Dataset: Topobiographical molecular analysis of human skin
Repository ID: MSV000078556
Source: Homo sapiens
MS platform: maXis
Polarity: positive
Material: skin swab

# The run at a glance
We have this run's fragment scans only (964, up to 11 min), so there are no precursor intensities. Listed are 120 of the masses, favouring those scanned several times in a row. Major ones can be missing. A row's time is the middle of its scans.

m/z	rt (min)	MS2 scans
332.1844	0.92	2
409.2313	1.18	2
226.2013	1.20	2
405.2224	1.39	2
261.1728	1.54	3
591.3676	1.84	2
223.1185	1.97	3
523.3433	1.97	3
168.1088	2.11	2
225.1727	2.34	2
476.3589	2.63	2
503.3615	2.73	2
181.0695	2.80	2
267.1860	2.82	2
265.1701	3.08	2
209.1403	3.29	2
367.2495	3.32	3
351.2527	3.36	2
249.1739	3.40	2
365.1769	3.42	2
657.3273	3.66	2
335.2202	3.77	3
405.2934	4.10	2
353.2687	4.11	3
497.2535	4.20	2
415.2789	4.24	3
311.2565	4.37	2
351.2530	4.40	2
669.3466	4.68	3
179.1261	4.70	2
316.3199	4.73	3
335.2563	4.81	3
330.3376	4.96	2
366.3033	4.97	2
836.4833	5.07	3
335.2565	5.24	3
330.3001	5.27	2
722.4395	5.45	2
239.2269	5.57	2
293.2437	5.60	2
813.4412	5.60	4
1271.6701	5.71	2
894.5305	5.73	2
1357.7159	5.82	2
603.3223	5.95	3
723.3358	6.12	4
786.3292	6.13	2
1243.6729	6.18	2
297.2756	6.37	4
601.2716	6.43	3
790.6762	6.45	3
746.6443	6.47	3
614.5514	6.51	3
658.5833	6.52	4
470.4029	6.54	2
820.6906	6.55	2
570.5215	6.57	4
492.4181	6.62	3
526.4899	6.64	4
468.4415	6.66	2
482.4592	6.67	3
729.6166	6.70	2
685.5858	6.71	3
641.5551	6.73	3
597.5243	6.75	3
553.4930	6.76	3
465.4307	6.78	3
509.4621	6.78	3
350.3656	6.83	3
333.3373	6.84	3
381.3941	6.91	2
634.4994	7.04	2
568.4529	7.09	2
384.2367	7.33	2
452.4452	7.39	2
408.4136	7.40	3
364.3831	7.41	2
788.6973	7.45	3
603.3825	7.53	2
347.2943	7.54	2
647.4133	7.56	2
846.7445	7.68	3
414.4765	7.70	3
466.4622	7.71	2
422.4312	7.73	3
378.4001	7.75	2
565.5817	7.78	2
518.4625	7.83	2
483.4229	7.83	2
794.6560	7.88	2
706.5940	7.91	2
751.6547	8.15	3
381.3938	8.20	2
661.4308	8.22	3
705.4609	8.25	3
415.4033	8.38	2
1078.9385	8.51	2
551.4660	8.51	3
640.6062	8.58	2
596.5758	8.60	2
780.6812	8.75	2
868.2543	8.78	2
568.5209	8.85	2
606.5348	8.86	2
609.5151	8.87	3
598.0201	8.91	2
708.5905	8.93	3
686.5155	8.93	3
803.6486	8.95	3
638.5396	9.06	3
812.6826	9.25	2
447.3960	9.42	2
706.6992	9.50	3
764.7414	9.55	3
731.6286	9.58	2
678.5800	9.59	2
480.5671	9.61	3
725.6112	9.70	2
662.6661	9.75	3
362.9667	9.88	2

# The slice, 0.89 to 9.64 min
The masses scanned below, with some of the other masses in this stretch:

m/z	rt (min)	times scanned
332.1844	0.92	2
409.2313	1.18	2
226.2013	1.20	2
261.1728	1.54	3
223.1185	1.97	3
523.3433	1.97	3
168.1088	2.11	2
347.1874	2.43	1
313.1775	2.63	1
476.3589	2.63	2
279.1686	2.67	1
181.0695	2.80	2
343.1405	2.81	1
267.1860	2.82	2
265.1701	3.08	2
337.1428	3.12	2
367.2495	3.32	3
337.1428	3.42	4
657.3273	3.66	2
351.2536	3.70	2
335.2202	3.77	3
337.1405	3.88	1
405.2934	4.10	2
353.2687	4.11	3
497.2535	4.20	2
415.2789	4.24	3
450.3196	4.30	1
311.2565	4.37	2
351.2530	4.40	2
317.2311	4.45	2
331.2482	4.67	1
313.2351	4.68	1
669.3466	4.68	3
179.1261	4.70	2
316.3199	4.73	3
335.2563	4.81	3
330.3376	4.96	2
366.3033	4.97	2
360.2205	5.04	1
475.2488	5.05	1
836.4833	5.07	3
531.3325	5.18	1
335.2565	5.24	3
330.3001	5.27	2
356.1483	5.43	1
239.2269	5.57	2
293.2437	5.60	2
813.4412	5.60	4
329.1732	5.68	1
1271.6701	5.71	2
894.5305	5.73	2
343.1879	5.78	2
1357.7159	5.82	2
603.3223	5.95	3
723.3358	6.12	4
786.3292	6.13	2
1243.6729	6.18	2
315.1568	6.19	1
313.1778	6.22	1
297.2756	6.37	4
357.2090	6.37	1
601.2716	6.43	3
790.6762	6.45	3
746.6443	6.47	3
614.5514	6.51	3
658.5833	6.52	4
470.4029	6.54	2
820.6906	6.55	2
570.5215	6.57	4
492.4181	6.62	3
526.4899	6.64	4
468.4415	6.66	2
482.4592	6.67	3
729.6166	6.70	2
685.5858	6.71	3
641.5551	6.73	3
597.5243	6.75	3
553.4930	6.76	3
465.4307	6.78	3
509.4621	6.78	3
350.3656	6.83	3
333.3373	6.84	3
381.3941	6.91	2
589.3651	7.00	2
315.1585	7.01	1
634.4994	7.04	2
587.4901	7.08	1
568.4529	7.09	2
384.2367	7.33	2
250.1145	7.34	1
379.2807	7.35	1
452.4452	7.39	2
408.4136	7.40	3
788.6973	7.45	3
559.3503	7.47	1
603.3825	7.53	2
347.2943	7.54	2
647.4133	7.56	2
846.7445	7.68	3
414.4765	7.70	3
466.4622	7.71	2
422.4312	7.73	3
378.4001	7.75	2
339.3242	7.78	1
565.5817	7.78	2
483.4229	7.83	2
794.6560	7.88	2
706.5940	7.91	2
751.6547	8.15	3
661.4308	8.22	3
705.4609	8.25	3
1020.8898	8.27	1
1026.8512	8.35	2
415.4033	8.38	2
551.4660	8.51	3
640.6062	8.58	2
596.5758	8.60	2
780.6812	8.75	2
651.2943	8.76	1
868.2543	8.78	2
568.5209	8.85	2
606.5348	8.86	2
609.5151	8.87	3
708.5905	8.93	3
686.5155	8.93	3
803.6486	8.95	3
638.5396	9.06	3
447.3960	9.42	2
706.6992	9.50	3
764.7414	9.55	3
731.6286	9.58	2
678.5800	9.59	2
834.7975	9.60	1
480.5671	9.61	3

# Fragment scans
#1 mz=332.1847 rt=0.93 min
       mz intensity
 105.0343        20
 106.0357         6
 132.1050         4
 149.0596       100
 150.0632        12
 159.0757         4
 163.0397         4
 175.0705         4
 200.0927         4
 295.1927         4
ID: Best ion formula, uncertain: C19H26NO4+.
Assigned peaks: 163.0397 = C9H7O3+ | 149.0596 = C9H9O2+ | 105.0343 = C7H5O+

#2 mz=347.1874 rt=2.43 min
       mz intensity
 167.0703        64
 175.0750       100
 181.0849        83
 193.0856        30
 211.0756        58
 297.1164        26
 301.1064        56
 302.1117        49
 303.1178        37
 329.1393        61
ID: Best ion formula, uncertain: C20H27O5+. Much of the strong signal is not assigned to this ion.

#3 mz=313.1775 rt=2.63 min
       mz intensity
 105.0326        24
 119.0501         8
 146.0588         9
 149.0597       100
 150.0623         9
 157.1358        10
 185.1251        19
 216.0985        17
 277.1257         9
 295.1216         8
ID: Best ion formula, uncertain: C20H25O3+. Another ion of the same compound would help confirm this.
Assigned peaks: 149.0597 = C9H9O2+ | 119.0501 = C8H7O+ | 105.0326 = C7H5O+

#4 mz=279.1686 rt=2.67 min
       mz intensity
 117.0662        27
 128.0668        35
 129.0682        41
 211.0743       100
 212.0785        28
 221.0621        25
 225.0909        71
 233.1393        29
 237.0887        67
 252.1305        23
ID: Best ion formula, uncertain: C15H23N2O3+. This scan alone may not settle the call.

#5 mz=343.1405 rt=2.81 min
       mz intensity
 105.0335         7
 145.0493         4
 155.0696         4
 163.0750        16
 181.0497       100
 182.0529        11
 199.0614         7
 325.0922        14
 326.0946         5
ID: Best ion formula, uncertain: C17H19N4O4+. This scan alone may not settle the call.
Assigned peaks: 199.0614 = C10H7N4O+ | 163.0750 = C10H11O2+ | 155.0696 = C8H11O3+ | 105.0335 = C7H5O+

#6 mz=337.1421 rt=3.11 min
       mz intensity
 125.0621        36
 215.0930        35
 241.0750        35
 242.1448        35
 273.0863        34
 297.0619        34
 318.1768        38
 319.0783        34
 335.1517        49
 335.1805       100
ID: Best ion formula, uncertain: C19H22NaO4+. Another ion of the same compound would help confirm this.

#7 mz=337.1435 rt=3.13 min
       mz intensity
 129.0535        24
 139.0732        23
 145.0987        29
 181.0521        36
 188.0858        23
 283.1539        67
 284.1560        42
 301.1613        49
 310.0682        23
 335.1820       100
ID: Best ion formula, uncertain: C19H22NaO4+. Another ion of the same compound would help confirm this.

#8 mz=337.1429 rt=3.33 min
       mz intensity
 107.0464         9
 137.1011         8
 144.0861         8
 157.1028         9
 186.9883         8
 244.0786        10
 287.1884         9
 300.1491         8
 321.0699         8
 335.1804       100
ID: Best ion formula, uncertain: C19H22NaO4+. Another ion of the same compound would help confirm this.

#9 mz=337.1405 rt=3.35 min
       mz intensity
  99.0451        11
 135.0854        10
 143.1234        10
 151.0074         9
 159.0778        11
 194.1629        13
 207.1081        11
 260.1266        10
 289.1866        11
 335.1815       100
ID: Best ion formula, uncertain: C19H22NaO4+. Another ion of the same compound would help confirm this.

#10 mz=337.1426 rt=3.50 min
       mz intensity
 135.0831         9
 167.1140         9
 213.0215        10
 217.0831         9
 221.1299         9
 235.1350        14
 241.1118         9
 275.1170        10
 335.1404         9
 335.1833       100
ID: Best ion formula, uncertain: C19H22NaO4+. Another ion of the same compound would help confirm this.

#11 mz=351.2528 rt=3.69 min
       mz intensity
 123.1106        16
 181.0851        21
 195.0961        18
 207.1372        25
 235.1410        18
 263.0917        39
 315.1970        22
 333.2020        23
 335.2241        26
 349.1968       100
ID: Best ion formula, uncertain: C21H35O4+.

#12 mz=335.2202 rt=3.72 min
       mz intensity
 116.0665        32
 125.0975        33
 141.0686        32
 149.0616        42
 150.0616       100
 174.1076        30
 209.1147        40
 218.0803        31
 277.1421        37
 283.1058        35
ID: Best ion formula, uncertain: C20H31O4+. This scan alone may not settle the call.

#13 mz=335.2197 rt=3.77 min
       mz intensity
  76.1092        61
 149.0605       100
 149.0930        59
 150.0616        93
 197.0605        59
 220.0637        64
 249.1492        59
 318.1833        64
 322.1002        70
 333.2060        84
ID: Best ion formula, uncertain: C20H31O4+. This scan alone may not settle the call.

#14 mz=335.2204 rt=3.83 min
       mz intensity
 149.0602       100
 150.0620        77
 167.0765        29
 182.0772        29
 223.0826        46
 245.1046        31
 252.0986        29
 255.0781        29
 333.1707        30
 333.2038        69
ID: Best ion formula, uncertain: C20H31O4+. This scan alone may not settle the call. Much of the strong signal is not assigned to this ion.

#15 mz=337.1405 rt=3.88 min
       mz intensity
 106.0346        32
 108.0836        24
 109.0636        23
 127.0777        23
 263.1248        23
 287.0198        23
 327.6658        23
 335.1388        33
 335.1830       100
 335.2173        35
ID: Best ion formula, uncertain: C19H22NaO4+. Another ion of the same compound would help confirm this.

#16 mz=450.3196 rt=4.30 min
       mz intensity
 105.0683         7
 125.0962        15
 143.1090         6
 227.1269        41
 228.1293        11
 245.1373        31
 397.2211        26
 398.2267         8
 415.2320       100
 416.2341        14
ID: Best ion formula, uncertain: C26H44NO5+. The call may need more than this one scan. Much of the strong signal is not assigned to this ion.

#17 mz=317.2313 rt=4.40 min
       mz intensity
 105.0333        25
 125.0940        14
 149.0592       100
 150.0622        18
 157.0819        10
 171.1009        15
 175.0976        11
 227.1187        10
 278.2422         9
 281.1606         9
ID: Best ion formula, uncertain: C17H33O5+. The call may need more than this one scan.
Assigned peaks: 171.1009 = C9H15O3+ | 149.0592 = C9H9O2+ | 125.0940 = C8H13O+ | 105.0333 = C7H5O+

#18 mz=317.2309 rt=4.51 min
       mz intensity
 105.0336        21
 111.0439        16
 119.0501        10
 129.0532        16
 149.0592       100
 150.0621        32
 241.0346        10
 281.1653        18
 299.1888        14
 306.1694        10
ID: Best ion formula, uncertain: C17H33O5+. The call may need more than this one scan.
Assigned peaks: 149.0592 = C9H9O2+ | 129.0532 = C6H9O3+ | 119.0501 = C8H7O+ | 111.0439 = C6H7O2+ | 105.0336 = C7H5O+

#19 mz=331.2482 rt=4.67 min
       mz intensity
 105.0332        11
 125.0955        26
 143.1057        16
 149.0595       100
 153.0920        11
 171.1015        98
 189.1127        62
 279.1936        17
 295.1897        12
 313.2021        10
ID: Tentatively 9-(9-hydroxynonoxy)-9-oxononanoic acid, O=C(O)CCCCCCCC(=O)OCCCCCCCCCO (C18H34O5, [M+H]+).
Ranked candidates for C18H34O5 [M+H]+: 9-(9-hydroxynonoxy)-9-oxononanoic acid, O=C(O)CCCCCCCC(=O)OCCCCCCCCCO, p=0.62 | not listed, p=0.38
Assigned peaks: 279.1936 = C17H27O3+ | 189.1127 = C9H17O4+ | 171.1015 = C9H15O3+ | 153.0920 = C9H13O2+ | 149.0595 = C9H9O2+ | 143.1057 = C8H15O2+ | 125.0955 = C8H13O+ | 105.0332 = C7H5O+

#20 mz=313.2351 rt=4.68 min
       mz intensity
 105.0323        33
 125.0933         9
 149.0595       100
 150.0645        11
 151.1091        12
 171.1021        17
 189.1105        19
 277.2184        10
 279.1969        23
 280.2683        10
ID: Elutes with scan 19, and the two masses fit one molecule, C18H34O5, as [M+H]+ there and [M+H-H2O]+ here. The ion is then C18H33O4+.
Assigned peaks: 279.1969 = C17H27O3+ | 189.1105 = C9H17O4+ | 171.1021 = C9H15O3+ | 151.1091 = C10H15O+ | 149.0595 = C9H9O2+ | 105.0323 = C7H5O+

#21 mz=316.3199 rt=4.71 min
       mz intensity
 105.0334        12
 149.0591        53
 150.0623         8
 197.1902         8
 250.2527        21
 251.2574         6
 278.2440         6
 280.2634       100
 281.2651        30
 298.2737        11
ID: Best ion formula, uncertain: C19H42NO2+. This scan alone may not settle the call. Much of the strong signal is not assigned to this ion.

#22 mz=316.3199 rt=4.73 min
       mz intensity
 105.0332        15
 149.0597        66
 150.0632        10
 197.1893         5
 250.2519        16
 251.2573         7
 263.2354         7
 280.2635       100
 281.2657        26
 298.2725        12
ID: Best ion formula, uncertain: C19H42NO2+. This scan alone may not settle the call. Much of the strong signal is not assigned to this ion.

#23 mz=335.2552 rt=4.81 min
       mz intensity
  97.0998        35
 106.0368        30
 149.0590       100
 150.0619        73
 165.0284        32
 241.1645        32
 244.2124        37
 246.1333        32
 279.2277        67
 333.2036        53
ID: Best ion formula, uncertain: C19H36NaO3+. Another ion of the same compound would help confirm this.

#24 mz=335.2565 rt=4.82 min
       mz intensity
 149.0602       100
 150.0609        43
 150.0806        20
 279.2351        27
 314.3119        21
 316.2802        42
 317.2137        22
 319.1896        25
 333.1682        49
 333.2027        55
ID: Best ion formula, uncertain: C19H36NaO3+. Another ion of the same compound would help confirm this.

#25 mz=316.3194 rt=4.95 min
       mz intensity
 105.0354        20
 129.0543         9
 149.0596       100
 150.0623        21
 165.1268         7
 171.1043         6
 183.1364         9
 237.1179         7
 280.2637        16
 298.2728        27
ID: Best ion formula, uncertain: C19H42NO2+. This scan alone may not settle the call.

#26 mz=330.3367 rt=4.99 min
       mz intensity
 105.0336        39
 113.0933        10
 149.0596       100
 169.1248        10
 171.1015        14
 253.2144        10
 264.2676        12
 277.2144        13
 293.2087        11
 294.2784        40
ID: Best ion formula, uncertain: C20H44NO2+.

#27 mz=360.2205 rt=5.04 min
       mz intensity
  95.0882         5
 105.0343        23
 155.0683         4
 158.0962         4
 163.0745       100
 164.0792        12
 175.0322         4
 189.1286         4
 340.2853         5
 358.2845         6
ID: Best ion formula, uncertain: C21H30NO4+.
Assigned peaks: 163.0745 = C10H11O2+ | 155.0683 = C8H11O3+ | 105.0343 = C7H5O+

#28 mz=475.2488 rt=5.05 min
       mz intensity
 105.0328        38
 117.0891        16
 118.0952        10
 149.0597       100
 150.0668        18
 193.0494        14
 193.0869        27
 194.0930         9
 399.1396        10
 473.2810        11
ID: Best ion formula, uncertain: C30H35O5+.
Ranked candidates for C30H34O5 [M+H]+: CCc1ccc(OC(CC)CCOc2ccc(CCC(=O)O)c(C)c2)c(C(=O)c2ccccc2)c1, p=0.38 | CCc1ccc(OC(C)CCOc2ccc(CCC(=O)OC)c(C)c2)c(C(=O)c2ccccc2)c1, p=0.05 | CCc1ccc(OCCCC(C)Oc2ccc(CCC(=O)O)c(C)c2)c(C(=O)c2ccccc2)c1, p=0.03 | not listed, p=0.54
Assigned peaks: 193.0869 = C11H13O3+ | 193.0494 = C10H9O4+ | 149.0597 = C9H9O2+ | 117.0891 = C6H13O2+ | 105.0328 = C7H5O+

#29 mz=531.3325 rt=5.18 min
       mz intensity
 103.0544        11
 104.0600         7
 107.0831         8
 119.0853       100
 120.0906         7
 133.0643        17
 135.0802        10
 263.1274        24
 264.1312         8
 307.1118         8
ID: Best ion formula, uncertain: C31H47O7+.
Assigned peaks: 263.1274 = C15H19O4+ | 135.0802 = C9H11O+ | 133.0643 = C9H9O+ | 119.0853 = C9H11+ | 107.0831 = C8H11+ | 103.0544 = C8H7+

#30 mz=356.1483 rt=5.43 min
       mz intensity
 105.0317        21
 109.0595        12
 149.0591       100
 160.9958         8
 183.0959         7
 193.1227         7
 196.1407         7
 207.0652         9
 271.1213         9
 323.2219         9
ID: Best ion formula, uncertain: C20H22NO5+.
Assigned peaks: 207.0652 = C11H11O4+ | 193.1227 = C12H17O2+ | 149.0591 = C9H9O2+ | 105.0317 = C7H5O+

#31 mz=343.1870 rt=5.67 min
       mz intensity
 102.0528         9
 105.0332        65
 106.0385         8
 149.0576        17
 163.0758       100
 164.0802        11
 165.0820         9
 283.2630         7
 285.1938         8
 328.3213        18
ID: Best ion formula, uncertain: C21H27O4+. This scan alone may not settle the call.
Assigned peaks: 163.0758 = C10H11O2+ | 149.0576 = C9H9O2+ | 105.0332 = C7H5O+

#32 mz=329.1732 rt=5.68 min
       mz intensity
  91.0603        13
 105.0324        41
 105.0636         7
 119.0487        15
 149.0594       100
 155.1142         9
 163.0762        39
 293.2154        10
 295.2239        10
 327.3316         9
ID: Best ion formula, uncertain: C20H25O4+.
Assigned peaks: 163.0762 = C10H11O2+ | 149.0594 = C9H9O2+ | 119.0487 = C8H7O+ | 105.0324 = C7H5O+

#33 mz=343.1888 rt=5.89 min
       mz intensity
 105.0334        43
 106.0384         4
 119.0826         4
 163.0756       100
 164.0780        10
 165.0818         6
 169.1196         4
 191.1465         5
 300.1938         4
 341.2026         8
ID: Best ion formula, uncertain: C21H27O4+. This scan alone may not settle the call.
Assigned peaks: 169.1196 = C10H17O2+ | 163.0756 = C10H11O2+ | 105.0334 = C7H5O+

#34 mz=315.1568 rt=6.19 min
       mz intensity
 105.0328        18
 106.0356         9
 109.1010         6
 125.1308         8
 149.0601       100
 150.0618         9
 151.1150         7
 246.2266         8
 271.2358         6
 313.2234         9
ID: Best ion formula, uncertain: C19H23O4+. This scan alone may not settle the call.
Assigned peaks: 149.0601 = C9H9O2+ | 125.1308 = C9H17+ | 109.1010 = C8H13+ | 105.0328 = C7H5O+

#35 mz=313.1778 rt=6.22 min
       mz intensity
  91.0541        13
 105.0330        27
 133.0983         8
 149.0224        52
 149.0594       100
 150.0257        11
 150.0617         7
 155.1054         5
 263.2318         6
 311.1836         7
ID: Best ion formula, uncertain: C20H25O3+.
Assigned peaks: 155.1054 = C9H15O2+ | 149.0594 = C9H9O2+ | 149.0224 = C8H5O3+ | 105.0330 = C7H5O+ | 91.0541 = C7H7+

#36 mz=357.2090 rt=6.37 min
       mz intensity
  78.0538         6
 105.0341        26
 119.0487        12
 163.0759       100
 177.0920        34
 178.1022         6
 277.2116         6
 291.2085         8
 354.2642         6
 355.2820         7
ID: Best ion formula, uncertain: C22H29O4+.
Assigned peaks: 177.0920 = C11H13O2+ | 163.0759 = C10H11O2+ | 119.0487 = C8H7O+ | 105.0341 = C7H5O+

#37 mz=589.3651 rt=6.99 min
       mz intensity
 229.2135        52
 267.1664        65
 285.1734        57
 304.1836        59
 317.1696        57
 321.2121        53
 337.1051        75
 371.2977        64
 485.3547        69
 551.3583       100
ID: Best ion formula, uncertain: C27H57O11S+. Another ion of the same compound would help confirm this.

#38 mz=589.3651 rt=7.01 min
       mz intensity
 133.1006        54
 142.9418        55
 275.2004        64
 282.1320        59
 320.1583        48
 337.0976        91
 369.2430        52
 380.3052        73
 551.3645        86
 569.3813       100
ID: Best ion formula, uncertain: C27H57O11S+. Another ion of the same compound would help confirm this.

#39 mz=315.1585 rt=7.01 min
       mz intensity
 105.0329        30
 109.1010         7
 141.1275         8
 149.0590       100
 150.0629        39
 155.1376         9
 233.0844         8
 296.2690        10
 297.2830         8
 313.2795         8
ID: Best ion formula, uncertain: C19H23O4+. Another ion of the same compound would help confirm this.
Assigned peaks: 149.0590 = C9H9O2+ | 141.1275 = C9H17O+ | 109.1010 = C8H13+ | 105.0329 = C7H5O+

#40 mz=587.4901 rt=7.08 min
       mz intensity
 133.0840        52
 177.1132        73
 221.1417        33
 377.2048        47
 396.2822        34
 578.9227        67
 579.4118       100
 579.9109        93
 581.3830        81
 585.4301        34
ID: Best ion formula, uncertain: C34H67O7+.

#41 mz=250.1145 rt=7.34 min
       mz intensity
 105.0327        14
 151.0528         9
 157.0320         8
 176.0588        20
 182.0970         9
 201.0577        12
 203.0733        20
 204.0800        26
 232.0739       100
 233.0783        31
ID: Likely calcium adduct ion: CaC12H20NO2+.

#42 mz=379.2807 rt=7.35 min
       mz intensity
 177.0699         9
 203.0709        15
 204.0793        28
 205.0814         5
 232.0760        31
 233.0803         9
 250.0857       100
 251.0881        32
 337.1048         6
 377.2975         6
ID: The ion is C21H40NaO4+. Another ion of the same compound would help confirm this. Much of the strong signal is not assigned to this ion.

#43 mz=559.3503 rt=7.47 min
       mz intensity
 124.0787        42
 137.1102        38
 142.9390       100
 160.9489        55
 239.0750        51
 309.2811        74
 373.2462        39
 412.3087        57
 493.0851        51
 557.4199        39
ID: Best ion formula, uncertain: C26H55O10S+. Another ion of the same compound would help confirm this.

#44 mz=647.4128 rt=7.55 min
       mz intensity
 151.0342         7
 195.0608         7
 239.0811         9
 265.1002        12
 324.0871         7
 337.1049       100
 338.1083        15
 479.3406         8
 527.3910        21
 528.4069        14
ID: Best ion formula, uncertain: C32H64KO10+. Another ion of the same compound would help confirm this.

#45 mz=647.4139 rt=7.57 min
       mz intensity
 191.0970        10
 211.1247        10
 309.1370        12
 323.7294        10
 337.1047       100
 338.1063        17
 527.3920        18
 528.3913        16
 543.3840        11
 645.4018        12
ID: Best ion formula, uncertain: C32H64KO10+. Another ion of the same compound would help confirm this.

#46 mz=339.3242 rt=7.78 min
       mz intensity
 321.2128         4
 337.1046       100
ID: Best ion formula, uncertain: C22H43O2+. This scan alone may not settle the call. Much of the strong signal is not assigned to this ion.

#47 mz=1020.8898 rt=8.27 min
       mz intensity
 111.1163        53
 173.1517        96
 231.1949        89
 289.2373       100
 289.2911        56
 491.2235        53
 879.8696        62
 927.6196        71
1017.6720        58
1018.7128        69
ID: Best ion formula, uncertain: C66H118NO6+. This scan alone may not settle the call.

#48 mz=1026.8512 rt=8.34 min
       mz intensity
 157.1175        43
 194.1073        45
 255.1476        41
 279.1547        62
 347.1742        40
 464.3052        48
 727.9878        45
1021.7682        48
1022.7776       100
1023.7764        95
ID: Best ion formula, uncertain: C67H112NO6+.

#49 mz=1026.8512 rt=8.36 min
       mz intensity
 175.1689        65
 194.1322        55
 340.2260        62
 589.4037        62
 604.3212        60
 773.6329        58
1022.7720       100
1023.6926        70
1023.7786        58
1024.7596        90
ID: Best ion formula, uncertain: C67H112NO6+.

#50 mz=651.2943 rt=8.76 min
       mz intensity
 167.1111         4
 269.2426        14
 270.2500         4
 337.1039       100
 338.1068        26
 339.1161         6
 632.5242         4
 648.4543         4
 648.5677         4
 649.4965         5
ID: Best ion formula, uncertain: C38H44NaO8+. Another ion of the same compound would help confirm this.

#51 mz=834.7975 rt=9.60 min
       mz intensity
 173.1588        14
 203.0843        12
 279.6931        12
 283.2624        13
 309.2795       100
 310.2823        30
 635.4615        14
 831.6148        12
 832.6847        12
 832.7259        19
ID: Best ion formula, uncertain: C53H104NO5+. This scan alone may not settle the call.

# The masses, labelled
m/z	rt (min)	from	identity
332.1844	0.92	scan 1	tentatively C19H26NO4+
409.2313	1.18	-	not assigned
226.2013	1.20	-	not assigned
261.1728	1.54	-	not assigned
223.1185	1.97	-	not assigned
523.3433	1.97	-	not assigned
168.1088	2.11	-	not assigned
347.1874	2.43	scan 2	tentatively C20H27O5+ (the spectrum may be mixed)
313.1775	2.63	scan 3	tentatively C20H25O3+
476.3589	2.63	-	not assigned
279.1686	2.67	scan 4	tentatively C15H23N2O3+
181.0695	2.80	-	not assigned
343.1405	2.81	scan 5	tentatively C17H19N4O4+
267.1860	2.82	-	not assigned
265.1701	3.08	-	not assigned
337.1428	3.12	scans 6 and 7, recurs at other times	tentatively C19H22NaO4+ (perhaps background, or a peak's tail)
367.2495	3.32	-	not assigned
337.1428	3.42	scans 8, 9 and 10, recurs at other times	tentatively C19H22NaO4+ (perhaps background, or a peak's tail)
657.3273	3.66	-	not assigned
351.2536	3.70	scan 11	tentatively C21H35O4+
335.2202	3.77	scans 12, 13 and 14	tentatively C20H31O4+
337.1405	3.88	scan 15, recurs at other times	tentatively C19H22NaO4+ (perhaps background, or a peak's tail)
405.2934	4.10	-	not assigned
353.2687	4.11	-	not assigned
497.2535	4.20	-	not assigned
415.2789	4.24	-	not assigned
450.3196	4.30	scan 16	tentatively C26H44NO5+ (the spectrum may be mixed)
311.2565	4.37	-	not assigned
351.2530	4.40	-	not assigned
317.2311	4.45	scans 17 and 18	tentatively C17H33O5+
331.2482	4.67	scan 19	tentatively 9-(9-hydroxynonoxy)-9-oxononanoic acid, C18H34O5 [M+H]+
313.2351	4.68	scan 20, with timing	probably [M+H-H2O]+ of the molecule that gives 331.2482 (tentatively 9-(9-hydroxynonoxy)-9-oxononanoic acid)
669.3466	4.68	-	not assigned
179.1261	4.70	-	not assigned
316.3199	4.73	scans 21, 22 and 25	tentatively C19H42NO2+ (the spectrum may be mixed)
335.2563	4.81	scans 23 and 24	tentatively C19H36NaO3+
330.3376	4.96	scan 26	tentatively C20H44NO2+
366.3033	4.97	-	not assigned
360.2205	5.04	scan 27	tentatively C21H30NO4+
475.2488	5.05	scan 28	tentatively C30H35O5+
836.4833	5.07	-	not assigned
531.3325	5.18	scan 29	tentatively C31H47O7+
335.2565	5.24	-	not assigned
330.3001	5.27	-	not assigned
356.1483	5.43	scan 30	tentatively C20H22NO5+
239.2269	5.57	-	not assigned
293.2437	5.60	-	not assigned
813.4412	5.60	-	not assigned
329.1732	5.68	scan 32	tentatively C20H25O4+
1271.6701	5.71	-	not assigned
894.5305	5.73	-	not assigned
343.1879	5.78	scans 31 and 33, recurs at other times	tentatively C21H27O4+ (perhaps background, or a peak's tail)
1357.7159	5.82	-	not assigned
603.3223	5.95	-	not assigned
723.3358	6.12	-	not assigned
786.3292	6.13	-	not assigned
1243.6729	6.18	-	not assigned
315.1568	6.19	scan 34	tentatively C19H23O4+
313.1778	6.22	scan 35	tentatively C20H25O3+
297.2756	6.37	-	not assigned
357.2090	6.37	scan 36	tentatively C22H29O4+
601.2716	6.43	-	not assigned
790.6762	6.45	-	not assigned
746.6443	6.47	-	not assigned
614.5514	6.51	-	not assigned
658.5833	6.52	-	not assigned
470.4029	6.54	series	probably an ethoxylated polymer, one of a series 44.026 Da apart in neutral mass
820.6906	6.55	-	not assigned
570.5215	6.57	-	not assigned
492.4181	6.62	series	probably an ethoxylated polymer, one of a series 44.026 Da apart in neutral mass
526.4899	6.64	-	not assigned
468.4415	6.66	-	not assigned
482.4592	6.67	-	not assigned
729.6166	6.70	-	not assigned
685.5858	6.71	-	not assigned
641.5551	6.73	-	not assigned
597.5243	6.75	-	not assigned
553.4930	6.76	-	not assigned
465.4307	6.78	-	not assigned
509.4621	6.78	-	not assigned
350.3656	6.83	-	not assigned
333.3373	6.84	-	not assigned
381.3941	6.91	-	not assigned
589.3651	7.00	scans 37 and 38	tentatively C27H57O11S+
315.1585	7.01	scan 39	tentatively C19H23O4+
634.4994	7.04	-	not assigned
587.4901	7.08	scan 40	tentatively C34H67O7+, in a PEG-type series, so probably a contaminant
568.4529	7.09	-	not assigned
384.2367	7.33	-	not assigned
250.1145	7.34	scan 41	probably a calcium adduct ion
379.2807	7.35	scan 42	probably C21H40NaO4+ (the spectrum may be mixed)
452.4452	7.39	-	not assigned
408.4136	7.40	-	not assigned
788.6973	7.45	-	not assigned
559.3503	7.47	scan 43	tentatively C26H55O10S+
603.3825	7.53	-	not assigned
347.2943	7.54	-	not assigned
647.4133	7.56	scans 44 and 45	tentatively C32H64KO10+
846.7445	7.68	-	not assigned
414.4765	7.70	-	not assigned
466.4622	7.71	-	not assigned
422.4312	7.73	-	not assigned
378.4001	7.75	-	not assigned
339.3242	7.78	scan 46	tentatively C22H43O2+ (the spectrum may be mixed)
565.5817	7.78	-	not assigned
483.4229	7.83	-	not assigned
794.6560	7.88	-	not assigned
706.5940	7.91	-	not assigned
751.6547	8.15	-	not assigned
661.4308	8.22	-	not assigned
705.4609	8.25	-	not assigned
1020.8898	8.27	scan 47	tentatively C66H118NO6+
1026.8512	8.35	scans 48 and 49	tentatively C67H112NO6+
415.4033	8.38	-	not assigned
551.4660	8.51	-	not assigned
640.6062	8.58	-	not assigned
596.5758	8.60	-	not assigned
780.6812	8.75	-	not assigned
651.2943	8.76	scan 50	tentatively C38H44NaO8+
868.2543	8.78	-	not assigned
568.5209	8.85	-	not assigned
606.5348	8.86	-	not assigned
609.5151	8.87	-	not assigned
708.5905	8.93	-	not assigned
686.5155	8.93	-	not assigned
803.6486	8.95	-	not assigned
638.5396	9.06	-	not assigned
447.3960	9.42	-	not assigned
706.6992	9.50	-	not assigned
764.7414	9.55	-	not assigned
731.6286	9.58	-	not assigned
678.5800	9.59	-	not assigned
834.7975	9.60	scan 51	tentatively C53H104NO5+
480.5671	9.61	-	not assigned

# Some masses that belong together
- At 4.67 min, 2 masses probably come from one molecule, tentatively 9-(9-hydroxynonoxy)-9-oxononanoic acid (C18H34O5): 331.2482 [M+H]+ and 313.2351 [M+H-H2O]+.